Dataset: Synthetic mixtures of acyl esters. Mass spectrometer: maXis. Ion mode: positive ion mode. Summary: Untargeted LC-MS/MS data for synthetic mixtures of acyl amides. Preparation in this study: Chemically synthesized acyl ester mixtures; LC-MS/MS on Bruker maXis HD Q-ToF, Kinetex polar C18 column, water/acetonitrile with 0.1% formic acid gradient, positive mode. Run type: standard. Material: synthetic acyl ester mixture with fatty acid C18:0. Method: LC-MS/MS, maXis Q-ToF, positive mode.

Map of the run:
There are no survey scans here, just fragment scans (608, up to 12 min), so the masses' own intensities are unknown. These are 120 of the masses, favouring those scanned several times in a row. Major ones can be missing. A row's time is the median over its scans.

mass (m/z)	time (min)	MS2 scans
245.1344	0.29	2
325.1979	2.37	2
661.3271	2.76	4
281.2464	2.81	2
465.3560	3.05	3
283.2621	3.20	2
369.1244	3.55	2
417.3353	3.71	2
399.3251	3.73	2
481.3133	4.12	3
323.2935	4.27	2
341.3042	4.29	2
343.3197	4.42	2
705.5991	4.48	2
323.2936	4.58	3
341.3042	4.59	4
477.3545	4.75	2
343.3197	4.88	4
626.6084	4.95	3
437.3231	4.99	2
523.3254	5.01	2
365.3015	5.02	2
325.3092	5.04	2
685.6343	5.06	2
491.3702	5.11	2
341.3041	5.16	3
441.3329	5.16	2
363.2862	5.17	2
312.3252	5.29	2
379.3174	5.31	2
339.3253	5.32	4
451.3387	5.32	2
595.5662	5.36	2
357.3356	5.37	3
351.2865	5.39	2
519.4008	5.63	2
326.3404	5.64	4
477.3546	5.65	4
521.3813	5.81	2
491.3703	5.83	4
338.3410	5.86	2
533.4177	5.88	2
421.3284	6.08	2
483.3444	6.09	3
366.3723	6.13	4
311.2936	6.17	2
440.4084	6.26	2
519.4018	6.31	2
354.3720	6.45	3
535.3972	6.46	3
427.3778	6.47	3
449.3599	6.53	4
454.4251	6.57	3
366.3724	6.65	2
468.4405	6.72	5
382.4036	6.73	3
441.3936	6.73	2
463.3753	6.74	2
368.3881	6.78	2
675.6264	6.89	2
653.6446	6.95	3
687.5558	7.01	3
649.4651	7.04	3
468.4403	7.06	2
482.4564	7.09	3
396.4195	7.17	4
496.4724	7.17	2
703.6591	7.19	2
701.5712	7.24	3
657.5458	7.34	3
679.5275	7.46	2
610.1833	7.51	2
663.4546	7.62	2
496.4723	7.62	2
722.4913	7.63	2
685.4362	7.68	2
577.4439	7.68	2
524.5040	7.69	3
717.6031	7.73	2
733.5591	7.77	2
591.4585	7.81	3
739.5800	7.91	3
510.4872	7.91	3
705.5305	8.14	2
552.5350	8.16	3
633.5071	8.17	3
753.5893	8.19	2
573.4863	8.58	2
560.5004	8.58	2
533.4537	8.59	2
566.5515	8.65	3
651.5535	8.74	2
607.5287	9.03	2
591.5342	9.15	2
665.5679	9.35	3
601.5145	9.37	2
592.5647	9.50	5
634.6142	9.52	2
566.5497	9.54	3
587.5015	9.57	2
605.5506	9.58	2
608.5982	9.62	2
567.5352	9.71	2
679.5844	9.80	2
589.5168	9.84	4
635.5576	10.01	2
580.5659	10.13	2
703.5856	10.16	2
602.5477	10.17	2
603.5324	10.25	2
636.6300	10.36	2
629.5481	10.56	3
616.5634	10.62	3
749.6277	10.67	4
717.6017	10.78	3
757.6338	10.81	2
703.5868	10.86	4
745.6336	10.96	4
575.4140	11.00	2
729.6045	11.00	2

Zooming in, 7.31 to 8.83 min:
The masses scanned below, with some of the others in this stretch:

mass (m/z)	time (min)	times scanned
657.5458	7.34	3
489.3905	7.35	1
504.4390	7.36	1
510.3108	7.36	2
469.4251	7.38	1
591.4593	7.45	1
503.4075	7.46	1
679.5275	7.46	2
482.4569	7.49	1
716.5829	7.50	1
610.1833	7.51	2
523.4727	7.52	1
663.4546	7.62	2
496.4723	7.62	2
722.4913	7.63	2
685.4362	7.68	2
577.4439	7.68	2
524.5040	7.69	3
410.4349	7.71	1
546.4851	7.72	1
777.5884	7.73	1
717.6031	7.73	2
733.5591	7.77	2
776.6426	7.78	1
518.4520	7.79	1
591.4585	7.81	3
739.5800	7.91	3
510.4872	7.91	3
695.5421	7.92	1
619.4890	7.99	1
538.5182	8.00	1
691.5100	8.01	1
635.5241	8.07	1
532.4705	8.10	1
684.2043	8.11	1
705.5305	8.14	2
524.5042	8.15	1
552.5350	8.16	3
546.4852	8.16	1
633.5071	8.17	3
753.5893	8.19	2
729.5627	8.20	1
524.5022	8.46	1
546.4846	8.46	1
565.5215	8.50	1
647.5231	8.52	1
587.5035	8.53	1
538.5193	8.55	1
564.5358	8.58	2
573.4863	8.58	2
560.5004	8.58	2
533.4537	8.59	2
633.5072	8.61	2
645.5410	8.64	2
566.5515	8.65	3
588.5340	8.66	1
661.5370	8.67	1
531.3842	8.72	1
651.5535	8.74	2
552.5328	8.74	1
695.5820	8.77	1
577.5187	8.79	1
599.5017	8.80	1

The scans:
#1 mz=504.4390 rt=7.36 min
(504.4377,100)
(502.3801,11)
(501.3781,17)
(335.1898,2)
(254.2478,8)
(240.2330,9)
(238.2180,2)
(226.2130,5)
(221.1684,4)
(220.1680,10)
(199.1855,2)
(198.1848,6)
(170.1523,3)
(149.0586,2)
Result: The ion is C30H59NNaO3+. This ion alone may not settle the call.

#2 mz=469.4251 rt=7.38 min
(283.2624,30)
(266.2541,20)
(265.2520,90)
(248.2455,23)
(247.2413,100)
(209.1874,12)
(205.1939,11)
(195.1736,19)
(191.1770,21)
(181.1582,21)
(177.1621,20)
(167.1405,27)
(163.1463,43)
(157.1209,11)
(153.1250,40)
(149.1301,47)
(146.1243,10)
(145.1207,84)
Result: Ion C29H57O4+, likely [M+H]+ of C29H56O4; structure open. Likely class: Fatty Acyls.
Fragment ions:
  145.1207 = C8H17O2+
  157.1209 = C9H17O2+
  163.1463 = C12H19+
  177.1621 = C13H21+
  181.1582 = C12H21O+
  195.1736 = C13H23O+
  205.1939 = C15H25+
  247.2413 = C18H31+
  283.2624 = C18H35O2+ loss of C11H22O2

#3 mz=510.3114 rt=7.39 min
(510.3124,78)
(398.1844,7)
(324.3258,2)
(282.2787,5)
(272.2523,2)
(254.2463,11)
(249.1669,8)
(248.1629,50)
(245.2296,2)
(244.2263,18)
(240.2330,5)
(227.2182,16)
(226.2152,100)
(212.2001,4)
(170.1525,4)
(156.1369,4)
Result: Candidate ion formulas, none certain: C24H50NO6P2+, score 0.34. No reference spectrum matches.

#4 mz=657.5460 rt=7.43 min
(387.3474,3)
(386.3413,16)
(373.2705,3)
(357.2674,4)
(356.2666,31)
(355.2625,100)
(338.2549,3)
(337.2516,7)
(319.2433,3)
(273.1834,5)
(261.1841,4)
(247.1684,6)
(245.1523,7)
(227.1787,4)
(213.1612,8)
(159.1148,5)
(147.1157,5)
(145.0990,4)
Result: Ion formula probably C42H73O5+. This ion alone may not settle the call.

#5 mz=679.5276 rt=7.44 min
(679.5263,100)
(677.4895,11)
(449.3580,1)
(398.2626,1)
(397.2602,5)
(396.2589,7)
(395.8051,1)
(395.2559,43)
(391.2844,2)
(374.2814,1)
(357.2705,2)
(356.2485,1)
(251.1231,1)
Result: Ion formula probably C42H72NaO5+. This ion alone may not settle the call.

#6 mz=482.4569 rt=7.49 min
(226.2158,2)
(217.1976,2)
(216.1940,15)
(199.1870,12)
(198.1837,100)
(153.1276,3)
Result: The ion is C30H60NO3+. Likely class: Fatty Acyls.
Fragment ions:
  198.1837 = C12H24NO+
  216.1940 = C12H26NO2+

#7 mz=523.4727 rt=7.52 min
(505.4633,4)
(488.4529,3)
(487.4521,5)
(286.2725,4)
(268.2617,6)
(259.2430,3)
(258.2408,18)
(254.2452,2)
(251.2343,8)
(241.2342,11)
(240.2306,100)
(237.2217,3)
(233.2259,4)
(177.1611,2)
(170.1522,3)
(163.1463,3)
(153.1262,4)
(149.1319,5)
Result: Ion formula probably C33H63O4+. Much of the strong signal is not assigned to this ion.

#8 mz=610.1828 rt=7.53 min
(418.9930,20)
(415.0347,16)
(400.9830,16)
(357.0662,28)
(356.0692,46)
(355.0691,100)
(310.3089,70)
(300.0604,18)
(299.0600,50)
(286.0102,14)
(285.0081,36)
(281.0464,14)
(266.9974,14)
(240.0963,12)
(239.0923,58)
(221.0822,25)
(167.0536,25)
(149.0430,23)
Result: Likely siloxane background ion.

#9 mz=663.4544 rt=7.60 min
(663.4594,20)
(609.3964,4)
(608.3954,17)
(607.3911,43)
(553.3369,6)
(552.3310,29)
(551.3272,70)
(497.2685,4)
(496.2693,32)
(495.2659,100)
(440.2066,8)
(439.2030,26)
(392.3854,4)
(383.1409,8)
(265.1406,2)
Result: The ion is C42H64O4P+.

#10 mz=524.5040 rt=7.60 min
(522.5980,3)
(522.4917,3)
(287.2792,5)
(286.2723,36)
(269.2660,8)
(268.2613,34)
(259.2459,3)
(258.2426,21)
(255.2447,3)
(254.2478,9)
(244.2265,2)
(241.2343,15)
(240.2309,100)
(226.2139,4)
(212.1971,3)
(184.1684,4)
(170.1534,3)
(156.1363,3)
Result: Ion C33H66NO3+, likely [M+H]+ of C33H65NO3; structure open. Likely class: Fatty Acyls.
Structure candidates for C33H65NO3 [M+H]+, most likely first:
  CCCCCCCCCCCCCCCCCC(=O)NCCCCCCCCCCCCCCC(=O)O (in silico): 11%
  CCCCCCCCCCCCCCCCCC(=O)OCCCCCCCCCC(=O)NCCCCC (in silico): 3%
  none of these: 86%
Fragment ions:
  226.2139 = C14H28NO+
  240.2309 = C15H30NO+
  268.2613 = C17H34NO+
  286.2723 = C17H36NO2+

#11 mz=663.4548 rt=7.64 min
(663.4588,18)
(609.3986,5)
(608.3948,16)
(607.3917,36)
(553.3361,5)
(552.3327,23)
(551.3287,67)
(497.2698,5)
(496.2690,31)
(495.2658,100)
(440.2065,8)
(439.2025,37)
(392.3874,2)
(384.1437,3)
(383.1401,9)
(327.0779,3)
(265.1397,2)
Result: Ion formula probably C42H64O4P+. This ion alone may not settle the call.

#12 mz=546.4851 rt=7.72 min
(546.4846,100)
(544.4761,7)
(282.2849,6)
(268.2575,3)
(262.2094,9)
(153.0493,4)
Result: Comes out with scan 10, and together they fit one molecule, C33H65NO3, as [M+H]+ there and [M+Na]+ here. The ion is then C33H65NNaO3+.

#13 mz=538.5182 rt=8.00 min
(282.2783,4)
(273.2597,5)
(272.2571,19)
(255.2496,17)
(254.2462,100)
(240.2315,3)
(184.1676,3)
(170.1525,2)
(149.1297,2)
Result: Ion formula probably C34H68NO3+.
Fragment ions:
  254.2462 = C16H32NO+
  272.2571 = C16H34NO2+

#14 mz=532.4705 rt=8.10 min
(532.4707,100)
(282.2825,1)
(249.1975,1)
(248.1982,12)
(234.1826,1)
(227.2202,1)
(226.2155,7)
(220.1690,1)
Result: Candidate ion formulas, none certain: C34H62NO3+, score 0.41. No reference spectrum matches.

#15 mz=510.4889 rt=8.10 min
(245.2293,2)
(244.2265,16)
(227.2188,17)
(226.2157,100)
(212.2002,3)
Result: The ion is C32H64NO3+.
Fragment ions:
  226.2157 = C14H28NO+

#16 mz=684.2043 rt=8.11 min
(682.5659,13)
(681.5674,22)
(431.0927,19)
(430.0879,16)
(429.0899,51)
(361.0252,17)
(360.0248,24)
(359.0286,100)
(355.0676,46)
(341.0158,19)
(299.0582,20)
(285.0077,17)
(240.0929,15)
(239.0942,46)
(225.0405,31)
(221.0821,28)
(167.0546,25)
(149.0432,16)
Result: Likely siloxane background ion.

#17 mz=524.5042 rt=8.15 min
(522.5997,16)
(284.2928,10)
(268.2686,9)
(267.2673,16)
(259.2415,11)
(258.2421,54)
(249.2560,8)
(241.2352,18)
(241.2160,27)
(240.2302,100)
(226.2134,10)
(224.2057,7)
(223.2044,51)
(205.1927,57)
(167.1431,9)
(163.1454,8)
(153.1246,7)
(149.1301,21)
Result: The ion is C33H66NO3+.
Fragment ions:
  205.1927 = C15H25+
  223.2044 = C15H27O+
  240.2302 = C15H30NO+
  249.2560 = C18H33+
  258.2421 = C15H32NO2+
  267.2673 = C18H35O+
  284.2928 = C18H38NO+

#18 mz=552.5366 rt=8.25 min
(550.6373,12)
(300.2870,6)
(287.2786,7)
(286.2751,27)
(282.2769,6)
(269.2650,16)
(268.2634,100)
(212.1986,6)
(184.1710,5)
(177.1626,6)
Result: Ion formula probably C35H70NO3+. This scan alone may not settle the call.

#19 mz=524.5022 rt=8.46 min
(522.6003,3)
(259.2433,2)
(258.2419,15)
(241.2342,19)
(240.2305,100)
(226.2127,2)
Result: Ion formula probably C33H66NO3+. This scan alone may not settle the call.
Fragment ions:
  240.2305 = C15H30NO+
  258.2419 = C15H32NO2+

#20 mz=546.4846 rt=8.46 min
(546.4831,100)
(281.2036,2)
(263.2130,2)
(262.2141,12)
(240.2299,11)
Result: Ion C33H65NNaO3+, likely [M+Na]+ of C33H65NO3; structure open. This ion alone may not settle the call.
Fragment ions:
  240.2299 = C15H30NO+
  262.2141 = C17H28NO+
  546.4831 = C33H65NNaO3+ precursor

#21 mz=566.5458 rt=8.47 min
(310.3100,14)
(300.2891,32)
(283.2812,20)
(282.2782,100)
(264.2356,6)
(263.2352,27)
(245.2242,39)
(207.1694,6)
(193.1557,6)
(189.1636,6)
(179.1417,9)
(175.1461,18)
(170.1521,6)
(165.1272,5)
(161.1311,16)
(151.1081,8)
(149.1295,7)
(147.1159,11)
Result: Small ions: 161.1311 C12H17+, 147.1159 C11H15+. No confident formula. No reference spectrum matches.

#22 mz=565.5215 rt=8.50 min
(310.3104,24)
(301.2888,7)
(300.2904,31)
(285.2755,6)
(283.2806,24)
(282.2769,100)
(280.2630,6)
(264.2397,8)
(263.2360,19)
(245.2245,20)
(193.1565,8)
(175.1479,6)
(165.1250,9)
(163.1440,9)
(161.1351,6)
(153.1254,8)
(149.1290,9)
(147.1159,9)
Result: Ion formula probably C36H69O4+. This scan alone may not settle the call. Much of the strong signal is not assigned to this ion.

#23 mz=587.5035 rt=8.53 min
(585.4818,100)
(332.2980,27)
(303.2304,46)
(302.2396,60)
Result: Ion formula probably C38H67O4+.

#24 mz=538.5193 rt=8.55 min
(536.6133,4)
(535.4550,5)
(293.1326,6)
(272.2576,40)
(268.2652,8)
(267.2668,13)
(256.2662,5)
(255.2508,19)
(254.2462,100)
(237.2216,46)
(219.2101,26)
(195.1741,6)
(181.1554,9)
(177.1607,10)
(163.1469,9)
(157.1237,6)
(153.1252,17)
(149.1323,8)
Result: Ion formula probably C34H68NO3+. This scan alone may not settle the call.
Fragment ions:
  149.1323 = C11H17+
  163.1469 = C12H19+
  219.2101 = C16H27+
  254.2462 = C16H32NO+
  267.2668 = C18H35O+
  272.2576 = C16H34NO2+

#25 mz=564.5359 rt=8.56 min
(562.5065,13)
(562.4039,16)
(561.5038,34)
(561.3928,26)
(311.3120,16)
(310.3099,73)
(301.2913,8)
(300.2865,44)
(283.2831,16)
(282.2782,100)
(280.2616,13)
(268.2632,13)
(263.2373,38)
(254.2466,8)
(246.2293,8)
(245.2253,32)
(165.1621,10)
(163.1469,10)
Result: Ion C36H70NO3+, likely [M+H]+ of C36H69NO3; structure open.

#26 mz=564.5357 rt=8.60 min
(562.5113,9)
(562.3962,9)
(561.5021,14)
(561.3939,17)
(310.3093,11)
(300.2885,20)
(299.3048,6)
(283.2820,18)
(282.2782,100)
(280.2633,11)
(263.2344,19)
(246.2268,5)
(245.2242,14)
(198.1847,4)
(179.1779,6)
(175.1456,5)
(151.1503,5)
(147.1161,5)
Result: Ion C36H70NO3+, likely [M+H]+ of C36H69NO3; structure open.
Fragment ions:
  147.1161 = C11H15+
  179.1779 = C13H23+
  198.1847 = C12H24NO+
  245.2242 = C18H29+
  263.2344 = C18H31O+
  282.2782 = C18H36NO+
  300.2885 = C18H38NO2+
  310.3093 = C20H40NO+

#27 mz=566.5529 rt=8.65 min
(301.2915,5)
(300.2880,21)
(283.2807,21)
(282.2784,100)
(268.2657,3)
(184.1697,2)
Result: The ion is C36H72NO3+.
Fragment ions:
  282.2784 = C18H36NO+
  300.2880 = C18H38NO2+

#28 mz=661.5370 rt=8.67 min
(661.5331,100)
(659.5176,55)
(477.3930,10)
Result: Ion formula probably C41H73O6+. This scan alone may not settle the call.

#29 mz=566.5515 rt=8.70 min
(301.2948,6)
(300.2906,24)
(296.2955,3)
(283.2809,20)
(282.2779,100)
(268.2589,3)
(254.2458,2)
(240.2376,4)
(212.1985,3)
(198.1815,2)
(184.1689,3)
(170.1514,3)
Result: Ion formula probably C36H72NO3+. This scan alone may not settle the call.
Fragment ions:
  282.2779 = C18H36NO+

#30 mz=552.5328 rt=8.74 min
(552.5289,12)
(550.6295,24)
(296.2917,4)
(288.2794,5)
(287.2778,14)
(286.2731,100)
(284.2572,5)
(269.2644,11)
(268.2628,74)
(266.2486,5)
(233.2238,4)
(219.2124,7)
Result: The ion is C35H70NO3+.
Fragment ions:
  233.2238 = C17H29+
  268.2628 = C17H34NO+
  284.2572 = C17H34NO2+
  286.2731 = C17H36NO2+
  552.5289 = C35H70NO3+ precursor

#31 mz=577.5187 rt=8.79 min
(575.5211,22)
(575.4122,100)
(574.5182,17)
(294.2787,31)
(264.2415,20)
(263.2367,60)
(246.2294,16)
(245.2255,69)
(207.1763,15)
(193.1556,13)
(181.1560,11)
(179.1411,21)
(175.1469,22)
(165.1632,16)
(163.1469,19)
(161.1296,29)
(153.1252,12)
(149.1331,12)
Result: Ion formula probably C37H69O4+. The call may need more than this one scan.

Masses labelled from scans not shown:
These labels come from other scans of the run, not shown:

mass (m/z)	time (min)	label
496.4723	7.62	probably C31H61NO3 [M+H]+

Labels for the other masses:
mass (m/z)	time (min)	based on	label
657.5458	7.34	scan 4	tentatively C42H73O5+
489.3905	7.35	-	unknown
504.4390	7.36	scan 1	probably C30H59NNaO3+
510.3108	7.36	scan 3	unknown
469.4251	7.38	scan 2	probably C29H56O4 [M+H]+
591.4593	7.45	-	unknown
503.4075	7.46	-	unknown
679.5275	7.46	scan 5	tentatively C42H72NaO5+
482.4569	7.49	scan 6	C30H60NO3+
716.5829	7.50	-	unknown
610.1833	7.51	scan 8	probably a siloxane background ion
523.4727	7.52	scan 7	tentatively C33H63O4+ (the spectrum may be mixed)
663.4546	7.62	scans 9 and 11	probably C42H64O4P+
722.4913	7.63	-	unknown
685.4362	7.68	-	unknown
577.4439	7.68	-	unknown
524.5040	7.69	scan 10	probably C33H65NO3 [M+H]+
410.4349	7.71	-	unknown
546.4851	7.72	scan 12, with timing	probably [M+Na]+ of the molecule that gives 524.5040 (C33H65NO3)
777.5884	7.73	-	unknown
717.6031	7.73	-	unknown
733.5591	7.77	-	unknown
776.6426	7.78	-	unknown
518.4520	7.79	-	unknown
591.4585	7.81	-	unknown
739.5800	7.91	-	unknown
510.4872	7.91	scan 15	C32H64NO3+
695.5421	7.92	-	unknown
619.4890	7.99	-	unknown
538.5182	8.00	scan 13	tentatively C34H68NO3+
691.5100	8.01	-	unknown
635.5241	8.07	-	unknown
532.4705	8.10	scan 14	unknown
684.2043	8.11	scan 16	probably a siloxane background ion
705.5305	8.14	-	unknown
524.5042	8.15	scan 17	C33H66NO3+
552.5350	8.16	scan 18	tentatively C35H70NO3+
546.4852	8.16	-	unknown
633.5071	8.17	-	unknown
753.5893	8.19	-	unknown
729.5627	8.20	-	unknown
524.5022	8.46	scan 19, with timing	probably [M+H]+ of the molecule that gives 546.4846 (C33H65NO3)
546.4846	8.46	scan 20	probably C33H65NO3 [M+Na]+
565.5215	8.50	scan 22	tentatively C36H69O4+ (the spectrum may be mixed)
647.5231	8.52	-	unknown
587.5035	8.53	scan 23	tentatively C38H67O4+
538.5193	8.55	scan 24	tentatively C34H68NO3+
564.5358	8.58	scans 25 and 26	probably C36H69NO3 [M+H]+
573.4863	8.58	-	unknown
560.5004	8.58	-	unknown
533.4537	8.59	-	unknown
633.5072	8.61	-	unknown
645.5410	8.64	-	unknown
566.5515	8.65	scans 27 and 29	C36H72NO3+
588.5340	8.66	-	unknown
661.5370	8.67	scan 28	tentatively C41H73O6+
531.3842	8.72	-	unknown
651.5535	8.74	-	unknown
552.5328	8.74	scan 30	C35H70NO3+
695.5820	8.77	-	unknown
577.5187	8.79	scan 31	tentatively C37H69O4+
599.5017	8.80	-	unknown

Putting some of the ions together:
- At 7.69 min, 2 masses probably come from one molecule, C33H65NO3: 524.5040 [M+H]+ and 546.4851 [M+Na]+.
- At 8.46 min, 2 masses probably come from one molecule, C33H65NO3: 546.4846 [M+Na]+ and 524.5022 [M+H]+.